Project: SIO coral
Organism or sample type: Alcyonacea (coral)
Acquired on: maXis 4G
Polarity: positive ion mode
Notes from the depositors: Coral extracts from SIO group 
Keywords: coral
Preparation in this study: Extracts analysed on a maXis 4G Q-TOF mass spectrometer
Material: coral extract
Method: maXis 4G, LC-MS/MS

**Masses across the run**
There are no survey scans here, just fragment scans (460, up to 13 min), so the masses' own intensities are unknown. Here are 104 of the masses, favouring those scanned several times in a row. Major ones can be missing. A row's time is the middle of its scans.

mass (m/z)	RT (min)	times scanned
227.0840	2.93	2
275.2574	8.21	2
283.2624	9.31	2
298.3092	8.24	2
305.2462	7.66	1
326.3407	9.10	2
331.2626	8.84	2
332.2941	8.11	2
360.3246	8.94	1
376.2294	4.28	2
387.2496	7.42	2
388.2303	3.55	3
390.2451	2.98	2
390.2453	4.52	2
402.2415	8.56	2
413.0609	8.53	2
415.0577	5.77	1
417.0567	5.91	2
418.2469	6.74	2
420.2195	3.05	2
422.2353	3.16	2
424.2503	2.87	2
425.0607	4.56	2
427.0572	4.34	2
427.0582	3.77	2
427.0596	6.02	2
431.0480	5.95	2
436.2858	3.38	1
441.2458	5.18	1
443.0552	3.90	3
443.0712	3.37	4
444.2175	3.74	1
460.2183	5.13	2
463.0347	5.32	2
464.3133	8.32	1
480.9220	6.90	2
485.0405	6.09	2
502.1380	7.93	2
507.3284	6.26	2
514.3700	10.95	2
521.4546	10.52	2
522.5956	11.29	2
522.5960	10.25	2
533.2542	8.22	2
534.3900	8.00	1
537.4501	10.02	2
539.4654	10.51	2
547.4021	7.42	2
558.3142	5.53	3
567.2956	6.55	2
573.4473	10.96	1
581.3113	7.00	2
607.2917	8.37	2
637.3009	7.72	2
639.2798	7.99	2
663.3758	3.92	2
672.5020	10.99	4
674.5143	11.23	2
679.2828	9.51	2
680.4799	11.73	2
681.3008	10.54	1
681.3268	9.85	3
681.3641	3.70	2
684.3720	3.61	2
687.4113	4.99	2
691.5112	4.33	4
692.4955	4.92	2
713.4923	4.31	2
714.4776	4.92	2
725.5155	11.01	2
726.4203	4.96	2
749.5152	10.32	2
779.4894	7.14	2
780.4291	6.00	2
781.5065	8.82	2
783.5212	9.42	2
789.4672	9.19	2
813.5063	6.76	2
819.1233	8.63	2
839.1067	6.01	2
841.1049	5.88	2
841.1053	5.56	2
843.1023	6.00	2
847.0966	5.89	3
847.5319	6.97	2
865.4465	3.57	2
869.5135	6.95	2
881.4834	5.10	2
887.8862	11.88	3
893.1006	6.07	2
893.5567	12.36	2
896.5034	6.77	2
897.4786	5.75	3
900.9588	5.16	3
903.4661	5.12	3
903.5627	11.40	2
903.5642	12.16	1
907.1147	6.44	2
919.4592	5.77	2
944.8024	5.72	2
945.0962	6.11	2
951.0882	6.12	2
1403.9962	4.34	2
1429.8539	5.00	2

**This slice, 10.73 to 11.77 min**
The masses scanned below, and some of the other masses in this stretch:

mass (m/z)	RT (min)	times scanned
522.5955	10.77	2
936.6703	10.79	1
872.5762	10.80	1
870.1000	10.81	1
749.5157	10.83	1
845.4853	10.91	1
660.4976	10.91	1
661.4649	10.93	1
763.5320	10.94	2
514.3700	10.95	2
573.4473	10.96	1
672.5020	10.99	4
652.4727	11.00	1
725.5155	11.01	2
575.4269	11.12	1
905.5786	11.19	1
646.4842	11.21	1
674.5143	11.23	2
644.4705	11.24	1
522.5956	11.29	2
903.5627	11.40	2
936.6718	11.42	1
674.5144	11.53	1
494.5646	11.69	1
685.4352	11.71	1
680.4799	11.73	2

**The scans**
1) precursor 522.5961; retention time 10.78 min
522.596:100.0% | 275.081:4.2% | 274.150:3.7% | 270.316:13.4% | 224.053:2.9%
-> Ion formula C36H76N+; adduct and structure open.

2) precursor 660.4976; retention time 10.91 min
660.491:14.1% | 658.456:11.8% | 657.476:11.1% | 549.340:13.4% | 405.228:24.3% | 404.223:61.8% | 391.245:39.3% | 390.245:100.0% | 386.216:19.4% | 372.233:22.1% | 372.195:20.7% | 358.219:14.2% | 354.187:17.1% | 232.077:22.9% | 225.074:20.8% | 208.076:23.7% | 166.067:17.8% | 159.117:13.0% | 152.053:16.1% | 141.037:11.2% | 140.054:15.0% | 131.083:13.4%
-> By mass alone: 159.117 C12H15+. No formula scored well. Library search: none.

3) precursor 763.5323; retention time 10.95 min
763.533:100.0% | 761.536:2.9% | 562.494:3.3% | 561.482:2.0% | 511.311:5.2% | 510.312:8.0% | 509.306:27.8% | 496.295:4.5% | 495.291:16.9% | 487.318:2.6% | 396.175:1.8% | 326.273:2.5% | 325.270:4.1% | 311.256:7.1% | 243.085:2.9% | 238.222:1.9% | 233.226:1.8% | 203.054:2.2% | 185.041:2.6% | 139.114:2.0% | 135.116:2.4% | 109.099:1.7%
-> Ion formula probably C42H76NaO10+. Confidence 0.58.
Annotated peaks: 135.116: C10H15+ | 185.041: C6H10NaO5+ | 203.054: C8H11O6+ | 233.226: C17H29+ | 243.085: C11H15O6+ | 325.270: C18H38NaO3+ | 495.291: C25H44NaO8+ | 509.306: C26H46NaO8+ | 561.482: C34H66NaO4+ | 763.533: C42H76NaO10+ (precursor)

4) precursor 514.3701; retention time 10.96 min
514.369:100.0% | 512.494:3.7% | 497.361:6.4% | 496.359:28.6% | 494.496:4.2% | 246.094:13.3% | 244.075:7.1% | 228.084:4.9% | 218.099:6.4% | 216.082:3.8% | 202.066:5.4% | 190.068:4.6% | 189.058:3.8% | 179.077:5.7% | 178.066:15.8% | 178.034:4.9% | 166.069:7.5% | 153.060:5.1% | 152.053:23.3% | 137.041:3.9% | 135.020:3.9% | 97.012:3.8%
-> Losses from the precursor: H2O to 496.359. No formula scored well. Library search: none.

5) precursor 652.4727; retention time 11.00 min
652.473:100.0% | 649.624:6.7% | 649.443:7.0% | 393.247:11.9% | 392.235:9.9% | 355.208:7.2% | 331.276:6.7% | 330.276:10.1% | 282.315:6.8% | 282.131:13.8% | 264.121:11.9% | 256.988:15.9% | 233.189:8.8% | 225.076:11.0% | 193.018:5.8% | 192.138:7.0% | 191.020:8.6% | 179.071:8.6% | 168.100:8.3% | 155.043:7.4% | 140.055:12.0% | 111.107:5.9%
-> No formula scored well. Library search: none.

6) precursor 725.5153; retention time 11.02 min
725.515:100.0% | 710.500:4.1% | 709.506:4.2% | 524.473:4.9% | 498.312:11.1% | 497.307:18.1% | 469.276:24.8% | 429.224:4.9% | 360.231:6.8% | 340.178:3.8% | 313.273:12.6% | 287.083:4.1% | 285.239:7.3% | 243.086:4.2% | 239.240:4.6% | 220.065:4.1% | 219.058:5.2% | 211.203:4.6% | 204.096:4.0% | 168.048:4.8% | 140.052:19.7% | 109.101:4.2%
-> By mass alone: 109.101 C8H13+. No formula scored well. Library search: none.

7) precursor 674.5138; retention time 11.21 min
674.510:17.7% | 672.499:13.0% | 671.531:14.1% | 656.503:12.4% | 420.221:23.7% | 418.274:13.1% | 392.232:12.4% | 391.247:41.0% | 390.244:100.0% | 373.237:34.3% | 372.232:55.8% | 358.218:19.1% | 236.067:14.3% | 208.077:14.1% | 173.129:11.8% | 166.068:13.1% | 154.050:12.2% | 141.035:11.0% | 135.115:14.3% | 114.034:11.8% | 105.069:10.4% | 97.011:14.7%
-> Losses from the precursor: H2O to 656.503. By mass alone: 105.069 C8H9+. No formula scored well. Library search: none.

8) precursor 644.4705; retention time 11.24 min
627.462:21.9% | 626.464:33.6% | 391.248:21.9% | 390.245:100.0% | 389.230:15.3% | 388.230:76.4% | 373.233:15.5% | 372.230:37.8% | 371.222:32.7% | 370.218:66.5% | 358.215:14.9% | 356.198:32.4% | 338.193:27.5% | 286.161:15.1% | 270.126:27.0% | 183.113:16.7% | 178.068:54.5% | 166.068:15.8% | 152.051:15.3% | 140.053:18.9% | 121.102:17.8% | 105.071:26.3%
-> No formula scored well. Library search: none.

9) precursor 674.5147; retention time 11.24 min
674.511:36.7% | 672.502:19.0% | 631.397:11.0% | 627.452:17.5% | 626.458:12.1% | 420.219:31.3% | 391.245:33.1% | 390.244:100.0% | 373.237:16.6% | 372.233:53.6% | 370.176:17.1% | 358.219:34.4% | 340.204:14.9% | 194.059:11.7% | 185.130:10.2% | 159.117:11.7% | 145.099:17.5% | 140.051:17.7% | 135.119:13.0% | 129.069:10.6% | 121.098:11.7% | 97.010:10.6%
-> By mass alone: 129.069 C10H9+. No formula scored well. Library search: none.

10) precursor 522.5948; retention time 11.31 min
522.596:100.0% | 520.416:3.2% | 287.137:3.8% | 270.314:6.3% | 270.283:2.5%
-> Ion formula probably C36H76N+.

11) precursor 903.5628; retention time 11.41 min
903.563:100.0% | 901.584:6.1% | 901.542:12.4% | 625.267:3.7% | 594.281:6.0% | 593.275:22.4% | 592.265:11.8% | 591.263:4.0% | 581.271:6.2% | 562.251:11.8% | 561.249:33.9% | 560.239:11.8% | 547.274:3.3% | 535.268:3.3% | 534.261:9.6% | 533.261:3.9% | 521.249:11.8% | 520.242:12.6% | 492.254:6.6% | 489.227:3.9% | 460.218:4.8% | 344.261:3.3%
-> Ion formula probably C55H75N4O7+. Confidence 0.58. Class: Tetrapyrroles and derivatives.
Annotated peaks: 520.242: C29H34N3O6+ | 521.249: C31H37O7+ | 533.261: C31H37N2O6+ | 534.261: C35H36NO4+ | 561.249: C34H33N4O4+ | 581.271: C34H37N4O5+ | 592.265: C37H38NO6+ | 593.275: C35H37N4O5+ | 594.281: C37H40NO6+ | 625.267: C35H37N4O7+ | 903.563: C55H75N4O7+ (precursor)
Ranked candidates for C55H74N4O7 [M+H]+: C=Cc1c(C)c2cc3nc(c4c5nc(cc6[nH]c(cc1[nH]2)c(C)c6CC)C(C)=C5C(=O)OC4(O)C(=O)OC)C(CCC(=O)OCC=C(C)CCCC(C)CCCC(C)CCCC(C)C)C3C 18% | C=Cc1c(C)c2cc3nc(c4c5nc(cc6[nH]c(cc1[nH]2)c(C)c6CC)C(C)=C5C1(O)OOC41C(=O)OC)C(CCC(=O)OCC=C(C)CCCC(C)CCCC(C)CCCC(C)C)C3C 8% | other 74%

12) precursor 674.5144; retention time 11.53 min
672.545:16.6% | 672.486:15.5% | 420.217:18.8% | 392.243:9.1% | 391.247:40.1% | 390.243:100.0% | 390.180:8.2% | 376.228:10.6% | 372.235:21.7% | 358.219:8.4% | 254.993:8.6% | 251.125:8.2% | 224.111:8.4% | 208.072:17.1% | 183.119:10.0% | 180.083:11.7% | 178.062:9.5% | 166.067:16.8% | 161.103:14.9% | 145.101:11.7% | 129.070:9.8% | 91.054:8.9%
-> By mass alone: 145.101 C11H13+, 91.054 C7H7+. No formula scored well. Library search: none.

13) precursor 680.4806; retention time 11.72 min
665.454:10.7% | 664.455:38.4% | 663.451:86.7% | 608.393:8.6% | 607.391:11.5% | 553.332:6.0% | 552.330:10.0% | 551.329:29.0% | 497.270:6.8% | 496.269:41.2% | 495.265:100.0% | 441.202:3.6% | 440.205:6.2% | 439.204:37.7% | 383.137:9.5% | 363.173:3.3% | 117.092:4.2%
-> Likely Tris(2,4-di-tert-butylphenyl)phosphate, CC(C)(C)c1ccc(OP(=O)(Oc2ccc(C(C)(C)C)cc2C(C)(C)C)Oc2ccc(C(C)(C)C)cc2C(C)(C)C)c(C(C)(C)C)c1 (C42H63O4P, [M+NH4]+). Confidence 0.78.
Annotated peaks: 495.265: C30H40O4P+ | 551.329: C34H48O4P+ | 607.391: C38H56O4P+ | 663.451: C42H64O4P+ | 665.454: C41H64NO4P+•
Ranked candidates for C42H63O4P [M+NH4]+: Tris(2,4-di-tert-butylphenyl)phosphate, CC(C)(C)c1ccc(OP(=O)(Oc2ccc(C(C)(C)C)cc2C(C)(C)C)Oc2ccc(C(C)(C)C)cc2C(C)(C)C)c(C(C)(C)C)c1 78% | other 22%

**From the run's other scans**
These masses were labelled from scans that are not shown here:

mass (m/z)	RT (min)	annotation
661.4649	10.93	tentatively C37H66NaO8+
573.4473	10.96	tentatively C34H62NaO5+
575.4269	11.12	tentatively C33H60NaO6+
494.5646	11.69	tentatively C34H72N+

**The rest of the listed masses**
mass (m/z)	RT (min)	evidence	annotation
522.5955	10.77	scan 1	probably C36H76N+
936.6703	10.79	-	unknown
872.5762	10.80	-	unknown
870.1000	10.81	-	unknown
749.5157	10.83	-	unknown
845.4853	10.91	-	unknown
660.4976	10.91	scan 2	unknown
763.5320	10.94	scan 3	tentatively C42H76NaO10+
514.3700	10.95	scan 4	unknown
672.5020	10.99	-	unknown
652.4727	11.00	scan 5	unknown
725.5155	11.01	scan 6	unknown
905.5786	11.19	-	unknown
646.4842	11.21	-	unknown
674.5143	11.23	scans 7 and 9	unknown
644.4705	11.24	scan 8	unknown
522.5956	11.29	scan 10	tentatively C36H76N+
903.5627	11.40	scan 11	tentatively C55H75N4O7+
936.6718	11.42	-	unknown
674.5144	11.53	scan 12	unknown
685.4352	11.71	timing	probably [M+Na]+ of the molecule that gives 680.4799 (likely Tris(2,4-di-tert-butylphenyl)phosphate), usually a lab contaminant
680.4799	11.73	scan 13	likely Tris(2,4-di-tert-butylphenyl)phosphate, C42H63O4P [M+NH4]+, usually a lab contaminant

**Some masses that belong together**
- At 11.73 min, 2 masses probably come from one molecule, likely Tris(2,4-di-tert-butylphenyl)phosphate (C42H63O4P), usually a lab contaminant: 680.4799 [M+NH4]+ and 685.4352 [M+Na]+.